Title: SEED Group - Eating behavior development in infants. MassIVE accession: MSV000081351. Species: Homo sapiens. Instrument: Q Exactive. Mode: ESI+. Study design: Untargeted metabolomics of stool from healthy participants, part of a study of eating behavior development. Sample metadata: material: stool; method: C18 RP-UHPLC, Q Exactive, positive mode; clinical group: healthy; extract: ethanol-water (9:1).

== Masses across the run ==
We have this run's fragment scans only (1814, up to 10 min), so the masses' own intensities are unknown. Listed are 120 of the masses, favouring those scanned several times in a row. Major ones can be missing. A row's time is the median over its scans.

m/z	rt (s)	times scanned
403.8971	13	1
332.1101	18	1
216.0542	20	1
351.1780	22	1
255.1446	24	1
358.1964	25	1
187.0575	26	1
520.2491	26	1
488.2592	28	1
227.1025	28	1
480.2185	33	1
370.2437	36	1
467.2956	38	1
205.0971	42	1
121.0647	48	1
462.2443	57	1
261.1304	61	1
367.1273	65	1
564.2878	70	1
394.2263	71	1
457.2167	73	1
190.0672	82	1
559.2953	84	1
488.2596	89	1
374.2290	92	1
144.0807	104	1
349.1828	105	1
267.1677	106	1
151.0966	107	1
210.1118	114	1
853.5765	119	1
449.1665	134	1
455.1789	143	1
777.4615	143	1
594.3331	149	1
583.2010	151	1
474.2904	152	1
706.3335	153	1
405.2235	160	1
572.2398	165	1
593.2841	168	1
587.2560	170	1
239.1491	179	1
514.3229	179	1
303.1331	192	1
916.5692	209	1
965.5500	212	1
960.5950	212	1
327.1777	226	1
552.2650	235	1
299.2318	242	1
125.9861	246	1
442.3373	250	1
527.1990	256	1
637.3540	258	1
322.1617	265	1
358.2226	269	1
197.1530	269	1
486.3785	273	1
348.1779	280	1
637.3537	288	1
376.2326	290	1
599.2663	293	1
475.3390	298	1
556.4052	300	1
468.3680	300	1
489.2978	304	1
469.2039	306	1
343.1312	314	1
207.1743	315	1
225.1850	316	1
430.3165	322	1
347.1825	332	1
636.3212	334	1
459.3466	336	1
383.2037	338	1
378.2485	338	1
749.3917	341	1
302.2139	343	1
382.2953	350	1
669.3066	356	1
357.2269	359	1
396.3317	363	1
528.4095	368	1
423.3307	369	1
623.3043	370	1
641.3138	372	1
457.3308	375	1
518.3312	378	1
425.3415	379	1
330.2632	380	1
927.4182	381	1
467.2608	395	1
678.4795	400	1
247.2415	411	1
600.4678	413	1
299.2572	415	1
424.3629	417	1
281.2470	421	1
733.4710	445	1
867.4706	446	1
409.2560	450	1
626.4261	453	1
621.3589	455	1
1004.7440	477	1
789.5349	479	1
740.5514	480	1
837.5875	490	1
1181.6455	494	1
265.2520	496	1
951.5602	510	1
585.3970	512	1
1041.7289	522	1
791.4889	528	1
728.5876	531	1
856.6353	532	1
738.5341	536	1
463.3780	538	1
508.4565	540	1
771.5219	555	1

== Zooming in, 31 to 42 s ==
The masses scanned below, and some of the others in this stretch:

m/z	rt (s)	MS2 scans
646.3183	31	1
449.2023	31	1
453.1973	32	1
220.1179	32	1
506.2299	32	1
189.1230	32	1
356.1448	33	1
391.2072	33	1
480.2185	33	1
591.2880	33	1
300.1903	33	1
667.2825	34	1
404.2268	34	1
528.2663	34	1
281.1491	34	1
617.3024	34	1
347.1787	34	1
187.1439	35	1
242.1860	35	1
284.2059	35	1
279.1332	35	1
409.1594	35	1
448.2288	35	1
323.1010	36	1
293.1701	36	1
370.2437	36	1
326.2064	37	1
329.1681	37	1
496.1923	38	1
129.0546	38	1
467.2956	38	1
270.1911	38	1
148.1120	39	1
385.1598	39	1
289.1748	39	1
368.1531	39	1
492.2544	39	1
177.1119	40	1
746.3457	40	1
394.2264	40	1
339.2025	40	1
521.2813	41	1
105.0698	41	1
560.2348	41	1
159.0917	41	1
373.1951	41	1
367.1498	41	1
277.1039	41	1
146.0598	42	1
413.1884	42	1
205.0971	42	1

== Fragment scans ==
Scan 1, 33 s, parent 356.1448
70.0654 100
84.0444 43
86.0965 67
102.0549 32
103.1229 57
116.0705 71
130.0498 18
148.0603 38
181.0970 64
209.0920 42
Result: Ion C15H22N3O7+, likely [M+H]+ of C15H21N3O7; structure open. Confidence 0.78.
Possible structures (probability):
0.13 Glu-Glu-Pro, NC(CCC(=O)O)C(=O)NC(CCC(=O)O)C(=O)N1CCCC1C(=O)O as [M+H-H2O]+
0.07 O=C(O)CCC(NC(=O)C1CCC(=O)N1)C(=O)N1CCCC1C(=O)O as [M+H]+ (in silico)
0.80 other
Peaks:
209.0920 C10H13N2O3+
181.0970 C9H13N2O2+
148.0603 C5H10NO4+
130.0498 C5H8NO3+
116.0705 C5H10NO2+
103.1229 C5H15N2+
102.0549 C4H8NO2+
86.0965 C5H12N+
84.0444 C4H6NO+
70.0654 C4H8N+

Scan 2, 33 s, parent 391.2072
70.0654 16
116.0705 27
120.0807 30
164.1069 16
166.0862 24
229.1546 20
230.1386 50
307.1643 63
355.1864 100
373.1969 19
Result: Ion C17H31N2O8+, likely [M+H]+ of C17H30N2O8; structure open. Confidence 0.96. Likely class: Carboxylic acids and derivatives.
Possible structures for C17H30N2O8 [M+H]+ (probability):
0.15 CC(C)CC(NCC(=O)C(O)C(O)C(O)CO)C(=O)N1CCCC1C(=O)O (in silico)
0.85 other
Peaks:
373.1969 C17H29N2O7+
355.1864 C17H27N2O6+
307.1643 C16H23N2O4+
230.1386 C11H20NO4+
229.1546 C11H21N2O3+
166.0862 C9H12NO2+
164.1069 C10H14NO+
120.0807 C8H10N+
116.0705 C5H10NO2+
70.0654 C4H8N+

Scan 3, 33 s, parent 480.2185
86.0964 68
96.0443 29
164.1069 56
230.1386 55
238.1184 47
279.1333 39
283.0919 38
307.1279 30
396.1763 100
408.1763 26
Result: Ion C19H34N3O11+, likely [M+H]+ of C19H33N3O11; structure open. Confidence 0.90.
Peaks:
408.1763 C19H26N3O7+
396.1763 C18H26N3O7+
238.1184 C11H16N3O3+
230.1386 C11H20NO4+
164.1069 C10H14NO+
96.0443 C5H6NO+
86.0964 C5H12N+

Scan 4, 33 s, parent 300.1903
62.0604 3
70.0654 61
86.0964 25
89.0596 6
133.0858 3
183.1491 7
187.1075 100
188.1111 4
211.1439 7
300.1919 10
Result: Ion C14H26N3O4+, likely [M+H]+ of C14H25N3O4; structure open. Confidence 0.99.
Possible structures for C14H25N3O4 [M+H]+ (probability):
0.16 Ile-Pro-Ala, CCC(C)C(N)C(=O)N1CCCC1C(=O)NC(C)C(=O)O
0.11 Leu-Pro-Ala, CC(C)CC(N)C(=O)N1CCCC1C(=O)NC(C)C(=O)O
0.73 other
Peaks:
300.1919 C14H26N3O4+ (precursor)
211.1439 C11H19N2O2+
187.1075 C8H15N2O3+
183.1491 C10H19N2O+
86.0964 C5H12N+
70.0654 C4H8N+

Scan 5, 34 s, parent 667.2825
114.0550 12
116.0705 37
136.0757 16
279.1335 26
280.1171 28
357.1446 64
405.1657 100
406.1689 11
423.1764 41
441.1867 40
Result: Fragments with one fitting formula: 136.0757 C8H10NO+, 116.0705 C5H10NO2+, 114.0550 C5H8NO2+.

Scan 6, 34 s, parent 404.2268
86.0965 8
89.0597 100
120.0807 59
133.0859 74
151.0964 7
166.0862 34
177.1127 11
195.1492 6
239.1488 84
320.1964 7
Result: Candidate ion formulas, none certain: C19H34NO8+ 0.75. Under C19H34NO8+: fragments: 239.1488 C10H23O6+, 177.1127 C8H17O4+, 166.0862 C9H12NO2+, 151.0964 C6H15O4+, 89.0597 C4H9O2+.

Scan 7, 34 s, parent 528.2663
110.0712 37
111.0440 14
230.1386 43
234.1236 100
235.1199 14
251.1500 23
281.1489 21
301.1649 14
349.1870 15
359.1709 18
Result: Ion C23H38N5O9+, likely [M+H]+ of C23H37N5O9; structure open. Confidence 0.80.
Possible structures for C23H37N5O9 [M+H]+ (probability):
0.17 CC(C)CC(NCC(=O)C(O)C(O)C(O)CO)C(=O)NC(Cc1cnc[nH]1)C(=O)N1CCCC1C(=O)O (in silico)
0.03 CCC(C)C(NCC(=O)C(O)C(O)C(O)CO)C(=O)NC(Cc1cnc[nH]1)C(=O)N1CCCC1C(=O)O (in silico)
0.80 other
Peaks:
359.1709 C17H27O8+
281.1489 C14H21N2O4+
235.1199 C11H15N4O2+
234.1236 C12H16N3O2+
230.1386 C11H20NO4+
111.0440 C6H7O2+
110.0712 C5H8N3+

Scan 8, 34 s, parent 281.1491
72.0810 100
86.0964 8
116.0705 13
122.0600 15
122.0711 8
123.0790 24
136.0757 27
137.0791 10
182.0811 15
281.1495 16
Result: Likely Val-Tyr, CC(C)C(N)C(=O)NC(Cc1ccc(O)cc1)C(=O)O or a close isomer (C14H20N2O4, [M+H]+). Confidence 0.71. Likely class: Carboxylic acids and derivatives.
Peaks:
281.1495 C14H21N2O4+ (precursor)
182.0811 C9H12NO3+
136.0757 C8H10NO+
122.0600 C7H8NO+
116.0705 C5H10NO2+
86.0964 C5H12N+
72.0810 C4H10N+

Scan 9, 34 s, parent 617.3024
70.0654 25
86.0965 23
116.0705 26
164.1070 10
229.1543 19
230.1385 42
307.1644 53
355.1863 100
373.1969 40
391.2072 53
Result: Fragments with one fitting formula: 164.1070 C10H14NO+, 116.0705 C5H10NO2+, 86.0965 C5H12N+, 70.0654 C4H8N+. Candidate ion formulas, none certain: C27H45N4O12+ 0.10.

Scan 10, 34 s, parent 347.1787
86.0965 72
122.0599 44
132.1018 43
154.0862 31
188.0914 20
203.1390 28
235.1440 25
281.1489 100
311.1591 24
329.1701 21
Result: Ion formula probably C15H27N2O7+. This scan alone may not settle the call. Confidence 0.61.
Peaks:
329.1701 C15H25N2O6+
311.1591 C15H23N2O5+
281.1489 C14H21N2O4+
235.1440 C13H19N2O2+
203.1390 C9H19N2O3+
188.0914 C8H14NO4+
154.0862 C8H12NO2+
132.1018 C6H14NO2+
122.0599 C7H8NO+
86.0965 C5H12N+

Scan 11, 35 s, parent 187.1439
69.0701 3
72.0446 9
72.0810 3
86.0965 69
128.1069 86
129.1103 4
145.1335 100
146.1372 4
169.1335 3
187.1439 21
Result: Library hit: N-(5-acetamidopentyl)acetamide; C9H18N2O2; [M+H]+; CC(=O)NCCCCCNC(C)=O. Belongs to Organic acids and derivatives / Carboxylic acids and derivatives.
Peaks:
187.1439 C9H19N2O2+ (precursor)
169.1335 C9H17N2O+
145.1335 C7H17N2O+
128.1069 C7H14NO+ (piece *CCCCCNC(C)=O)
86.0965 C5H12N+
72.0810 C4H10N+
72.0446 C3H6NO+
69.0701 C5H9+

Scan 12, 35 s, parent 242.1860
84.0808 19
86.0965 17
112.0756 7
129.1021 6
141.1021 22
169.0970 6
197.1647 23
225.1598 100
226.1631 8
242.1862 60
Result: Ion C12H24N3O2+, likely [M+H]+ of C12H23N3O2; structure open. Confidence 0.74.
Possible structures for C12H23N3O2 [M+H]+ (probability):
0.40 3-(4-aminobutyl)-6-(2-methylpropyl)piperazine-2,5-dione, CC(C)CC1NC(=O)C(CCCCN)NC1=O
0.10 3-(4-aminobutyl)-6-[(2S)-butan-2-yl]piperazine-2,5-dione, CCC(C)C1NC(=O)C(CCCCN)NC1=O (in silico)
0.50 other
Peaks:
242.1862 C12H24N3O2+ (precursor)
225.1598 C12H21N2O2+
197.1647 C11H21N2O+
169.0970 C8H13N2O2+
141.1021 C7H13N2O+
129.1021 C6H13N2O+
112.0756 C6H10NO+
86.0965 C5H12N+
84.0808 C5H10N+

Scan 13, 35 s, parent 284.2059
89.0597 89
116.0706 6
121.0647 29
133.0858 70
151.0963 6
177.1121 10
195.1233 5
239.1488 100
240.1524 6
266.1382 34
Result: [M+NH4]+ of C12H26O6; best candidate, uncertain: 3,6,9,12,15-Pentaoxaheptadecan-1-ol, CCOCCOCCOCCOCCOCCO. Confidence 0.53. Likely class: Organooxygen compounds.
Possible structures for C12H26O6 [M+NH4]+ (probability):
0.53 3,6,9,12,15-Pentaoxaheptadecan-1-ol, CCOCCOCCOCCOCCOCCO
0.47 other
Peaks:
239.1488 C10H23O6+
195.1233 C8H19O5+
151.0963 C6H15O4+
121.0647 C8H9O+
89.0597 C4H9O2+

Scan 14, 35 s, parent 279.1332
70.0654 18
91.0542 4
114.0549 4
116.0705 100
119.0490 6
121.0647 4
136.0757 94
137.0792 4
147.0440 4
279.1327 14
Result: [M+H]+ of tyrosyl-proline (C14H18N2O4); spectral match. NC(Cc1ccc(O)cc1)C(=O)N1CCCC1C(=O)O. (Organic acids and derivatives / Carboxylic acids and derivatives).
Peaks:
279.1327 C14H19N2O4+ (precursor)
147.0440 C9H7O2+
136.0757 C8H10NO+ tyrosine immonium
121.0647 C8H9O+
119.0490 C8H7O+
116.0705 C5H10NO2+ (piece *N1CCCC1C(=O)O)
114.0549 C5H8NO2+ (piece *N1CCCC1C(=O)O)
91.0542 C7H7+ benzyl/tropylium
70.0654 C4H8N+ pyrrolinium (proline/pyrrolidine immonium)

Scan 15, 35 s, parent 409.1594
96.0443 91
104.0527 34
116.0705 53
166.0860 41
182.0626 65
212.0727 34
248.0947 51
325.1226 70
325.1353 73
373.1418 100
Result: Fragments with one fitting formula: 116.0705 C5H10NO2+, 96.0443 C5H6NO+.

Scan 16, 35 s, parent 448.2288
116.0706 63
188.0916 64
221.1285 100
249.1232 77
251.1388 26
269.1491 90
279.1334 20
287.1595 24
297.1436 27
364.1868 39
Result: Ion C19H34N3O9+, likely [M+H]+ of C19H33N3O9; structure open. Confidence 0.86.
Possible structures for C19H33N3O9 [M+H]+ (probability):
0.18 CC(NC(=O)C(NCC(=O)C(O)C(O)C(O)CO)C(C)C)C(=O)N1CCCC1C(=O)O (in silico)
0.82 other
Peaks:
364.1868 C18H26N3O5+
297.1436 C14H21N2O5+
287.1595 C13H23N2O5+
269.1491 C13H21N2O4+
251.1388 C13H19N2O3+
221.1285 C12H17N2O2+
188.0916 C8H14NO4+
116.0706 C5H10NO2+

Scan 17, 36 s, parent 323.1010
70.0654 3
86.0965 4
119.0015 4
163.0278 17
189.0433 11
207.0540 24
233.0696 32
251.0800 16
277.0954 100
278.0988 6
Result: Likely metal adduct ion. Confidence 0.51.

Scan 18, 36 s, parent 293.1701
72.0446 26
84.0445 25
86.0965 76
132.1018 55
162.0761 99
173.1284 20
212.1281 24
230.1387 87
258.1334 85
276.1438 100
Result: Composition C12H25N2O6+; not identified further. Confidence 0.97. Likely class: Carboxylic acids and derivatives.
Peaks:
276.1438 C12H22NO6+
258.1334 C12H20NO5+
230.1387 C11H20NO4+
212.1281 C11H18NO3+
173.1284 C8H17N2O2+
162.0761 C6H12NO4+
132.1018 C6H14NO2+
86.0965 C5H12N+
84.0445 C4H6NO+
72.0446 C3H6NO+

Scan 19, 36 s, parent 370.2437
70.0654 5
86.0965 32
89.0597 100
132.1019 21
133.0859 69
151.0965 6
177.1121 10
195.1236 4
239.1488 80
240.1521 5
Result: Ion formula probably C16H36NO8+. This ion alone may not settle the call. Confidence 0.85.
Peaks:
239.1488 C10H23O6+
195.1236 C8H19O5+
177.1121 C8H17O4+
151.0965 C6H15O4+
132.1019 C6H14NO2+
89.0597 C4H9O2+
86.0965 C5H12N+
70.0654 C4H8N+

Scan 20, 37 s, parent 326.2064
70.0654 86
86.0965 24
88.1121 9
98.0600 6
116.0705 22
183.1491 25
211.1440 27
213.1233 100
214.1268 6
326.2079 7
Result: [M+H]+ of C16H27N3O4; a weak lead is Ile-Pro-Pro, CCC(C)C(N)C(=O)N1CCCC1C(=O)N1CCCC1C(=O)O or something close to it. Confidence 0.56. Likely class: Polypeptides.
Peaks:
326.2079 C16H28N3O4+ (precursor)
213.1233 C10H17N2O3+
211.1440 C11H19N2O2+
183.1491 C10H19N2O+
116.0705 C5H10NO2+
98.0600 C5H8NO+
88.1121 C5H14N+
86.0965 C5H12N+
70.0654 C4H8N+

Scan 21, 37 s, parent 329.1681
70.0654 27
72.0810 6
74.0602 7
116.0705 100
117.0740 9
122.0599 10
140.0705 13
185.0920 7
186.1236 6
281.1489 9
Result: Fragments with one fitting formula: 122.0599 C7H8NO+, 116.0705 C5H10NO2+, 74.0602 C3H8NO+, 72.0810 C4H10N+, 70.0654 C4H8N+.

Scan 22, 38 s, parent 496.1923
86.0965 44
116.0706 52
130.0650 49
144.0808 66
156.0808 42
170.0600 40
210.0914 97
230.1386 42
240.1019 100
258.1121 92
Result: Ion C22H30N3O10+, likely [M+H]+ of C22H29N3O10; structure open. Confidence 0.90. Likely class: Carboxylic acids and derivatives.
Peaks:
258.1121 C15H16NO3+
240.1019 C15H14NO2+
230.1386 C11H20NO4+
210.0914 C14H12NO+
170.0600 C11H8NO+
156.0808 C11H10N+
144.0808 C10H10N+
130.0650 C9H8N+
116.0706 C5H10NO2+
86.0965 C5H12N+

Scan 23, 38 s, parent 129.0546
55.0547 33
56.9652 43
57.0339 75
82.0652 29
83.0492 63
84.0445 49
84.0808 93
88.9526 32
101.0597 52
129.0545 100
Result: Neutral losses: CO to 101.0597, CH2O2 to 83.0492, C2H2O3 to 55.0547. Fragments with one fitting formula: 101.0597 C5H9O2+, 84.0445 C4H6NO+, 83.0492 C5H7O+, 57.0339 C3H5O+, 55.0547 C4H7+.

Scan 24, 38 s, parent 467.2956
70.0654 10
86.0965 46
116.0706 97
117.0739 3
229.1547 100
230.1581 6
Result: Fragments with one fitting formula: 116.0706 C5H10NO2+, 86.0965 C5H12N+, 70.0654 C4H8N+. Candidate ion formulas, none certain: C21H43N2O9+ 0.46.

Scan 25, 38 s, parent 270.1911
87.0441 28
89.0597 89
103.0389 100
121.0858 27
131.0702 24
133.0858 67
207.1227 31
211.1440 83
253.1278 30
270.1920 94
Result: Ion C12H24N5O2+, likely [M+H]+ of C12H23N5O2; structure open.

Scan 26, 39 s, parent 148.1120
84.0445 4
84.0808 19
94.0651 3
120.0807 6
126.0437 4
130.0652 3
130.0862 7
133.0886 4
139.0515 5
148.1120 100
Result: Ion C10H14N+, likely [M+H]+ of C10H13N; structure open. Confidence 0.70.
Possible structures for C10H13N [M+H]+ (probability):
0.09 7-azapentacyclo[5.4.0.02,11.03,5.08,11]undecane, C1C2CN3C4CCC45C(C12)C35
0.09 3,6-dimethyl-6,7-dihydro-1H-indole, Cc1c[nH]c2c1C=CC(C)C2
0.08 Actinidine, Cc1cncc2c1CCC2C
0.74 other
Peaks:
148.1120 C10H14N+ (precursor)
120.0807 C8H10N+
94.0651 C6H8N+
84.0808 C5H10N+

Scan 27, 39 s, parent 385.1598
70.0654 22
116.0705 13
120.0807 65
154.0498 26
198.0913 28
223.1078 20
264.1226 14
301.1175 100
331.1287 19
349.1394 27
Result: Ion C17H25N2O8+, likely [M+H]+ of C17H24N2O8; structure open. Confidence 0.96. Likely class: Carboxylic acids and derivatives.
Possible structures for C17H24N2O8 [M+H]+ (probability):
0.09 O=C(O)CNC(=O)C(Cc1ccccc1)NCC(=O)C(O)C(O)C(O)CO (in silico)
0.06 O=C(O)CNC(=O)C(Cc1ccccc1)NCC1(O)OC(CO)C(O)C1O (in silico)
0.85 other
Peaks:
349.1394 C17H21N2O6+
331.1287 C17H19N2O5+
301.1175 C16H17N2O4+
264.1226 C14H18NO4+
223.1078 C11H15N2O3+
198.0913 C13H12NO+
154.0498 C7H8NO3+
120.0807 C8H10N+
116.0705 C5H10NO2+
70.0654 C4H8N+

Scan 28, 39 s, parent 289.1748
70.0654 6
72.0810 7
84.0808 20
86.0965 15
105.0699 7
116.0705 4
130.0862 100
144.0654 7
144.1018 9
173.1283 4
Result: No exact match. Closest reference: ValylIsoleucine, CCC(C)C(NC(=O)C(N)C(C)C)C(=O)O ([M+H]+ 231.1703), shifted by +58.0055 (+C2H2O2). Ion C13H25N2O5+, neutral C13H24N2O5. The link is tentative.
Peaks:
144.1018 C7H14NO2+
130.0862 C6H12NO2+
116.0705 C5H10NO2+
86.0965 C5H12N+
84.0808 C5H10N+
72.0810 C4H10N+
70.0654 C4H8N+

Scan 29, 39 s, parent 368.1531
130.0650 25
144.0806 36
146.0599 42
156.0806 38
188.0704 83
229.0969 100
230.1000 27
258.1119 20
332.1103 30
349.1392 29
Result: Ion formula probably C17H23N2O7+. The selected precursor is its M+1 isotope peak. Confidence 0.65.

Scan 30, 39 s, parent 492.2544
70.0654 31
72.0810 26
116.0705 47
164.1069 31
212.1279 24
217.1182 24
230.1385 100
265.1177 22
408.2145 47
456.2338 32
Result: Ion formula probably C21H38N3O10+. Confidence 0.54.
Peaks:
456.2338 C21H34N3O8+
408.2145 C20H30N3O6+
265.1177 C13H17N2O4+
230.1385 C11H20NO4+
217.1182 C9H17N2O4+
212.1279 C11H18NO3+
164.1069 C10H14NO+
116.0705 C5H10NO2+
72.0810 C4H10N+
70.0654 C4H8N+

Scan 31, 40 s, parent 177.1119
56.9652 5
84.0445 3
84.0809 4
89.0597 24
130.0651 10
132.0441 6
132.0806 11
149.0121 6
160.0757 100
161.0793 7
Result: Ion formula probably C8H17O4+. May be an in-source fragment. Much of the strong signal is not assigned to this ion.

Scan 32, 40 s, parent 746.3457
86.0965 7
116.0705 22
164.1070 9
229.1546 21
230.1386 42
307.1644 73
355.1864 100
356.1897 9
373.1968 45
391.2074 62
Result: Fragments with one fitting formula: 164.1070 C10H14NO+, 116.0705 C5H10NO2+, 86.0965 C5H12N+.

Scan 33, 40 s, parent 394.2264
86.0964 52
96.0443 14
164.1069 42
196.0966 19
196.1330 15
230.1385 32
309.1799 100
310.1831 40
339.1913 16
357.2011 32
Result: Fragments with one fitting formula: 86.0964 C5H12N+.

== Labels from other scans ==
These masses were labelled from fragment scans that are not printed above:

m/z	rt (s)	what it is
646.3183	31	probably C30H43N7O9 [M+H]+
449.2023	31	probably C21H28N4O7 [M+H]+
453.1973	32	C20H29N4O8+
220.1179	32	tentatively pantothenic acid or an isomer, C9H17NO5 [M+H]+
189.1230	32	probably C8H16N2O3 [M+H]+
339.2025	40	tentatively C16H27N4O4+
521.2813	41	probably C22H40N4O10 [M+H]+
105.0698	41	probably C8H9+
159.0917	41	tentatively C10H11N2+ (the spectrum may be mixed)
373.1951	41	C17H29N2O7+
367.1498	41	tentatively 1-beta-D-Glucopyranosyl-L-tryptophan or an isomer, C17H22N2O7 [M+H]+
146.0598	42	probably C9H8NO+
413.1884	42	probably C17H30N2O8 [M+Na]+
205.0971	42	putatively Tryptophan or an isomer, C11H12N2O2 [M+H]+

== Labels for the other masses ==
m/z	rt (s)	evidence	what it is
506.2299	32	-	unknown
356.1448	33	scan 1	probably C15H21N3O7 [M+H]+
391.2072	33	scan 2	probably C17H30N2O8 [M+H]+
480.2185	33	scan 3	probably C19H33N3O11 [M+H]+
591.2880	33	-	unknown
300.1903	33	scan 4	probably C14H25N3O4 [M+H]+
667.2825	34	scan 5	unknown
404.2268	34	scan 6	unknown
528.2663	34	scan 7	probably C23H37N5O9 [M+H]+
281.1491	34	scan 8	likely Val-Tyr or an isomer, C14H20N2O4 [M+H]+
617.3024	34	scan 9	unknown
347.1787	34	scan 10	tentatively C15H27N2O7+
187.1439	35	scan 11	putatively N-(5-acetamidopentyl)acetamide, C9H18N2O2 [M+H]+
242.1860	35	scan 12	probably C12H23N3O2 [M+H]+
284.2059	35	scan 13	tentatively 3,6,9,12,15-Pentaoxaheptadecan-1-ol, C12H26O6 [M+NH4]+, usually a lab contaminant
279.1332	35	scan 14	putatively tyrosyl-proline, C14H18N2O4 [M+H]+
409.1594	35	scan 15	unknown
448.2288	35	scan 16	probably C19H33N3O9 [M+H]+
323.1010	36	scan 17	probably a metal adduct ion
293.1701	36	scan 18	C12H25N2O6+
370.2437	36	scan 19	tentatively C16H36NO8+
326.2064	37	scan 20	tentatively Ile-Pro-Pro or an isomer, C16H27N3O4 [M+H]+
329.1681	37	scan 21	unknown
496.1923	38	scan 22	probably C22H29N3O10 [M+H]+
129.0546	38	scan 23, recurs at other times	unknown (perhaps background, or a peak's tail)
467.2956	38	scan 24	unknown
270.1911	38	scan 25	probably C12H23N5O2 [M+H]+
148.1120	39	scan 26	probably C10H13N [M+H]+
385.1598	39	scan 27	probably C17H24N2O8 [M+H]+
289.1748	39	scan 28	probably C13H24N2O5 [M+H]+
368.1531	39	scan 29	perhaps an isotope peak of C17H23N2O7+
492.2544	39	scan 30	tentatively C21H38N3O10+
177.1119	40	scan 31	tentatively C8H17O4+ (the spectrum may be mixed)
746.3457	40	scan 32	unknown
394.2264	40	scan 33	unknown
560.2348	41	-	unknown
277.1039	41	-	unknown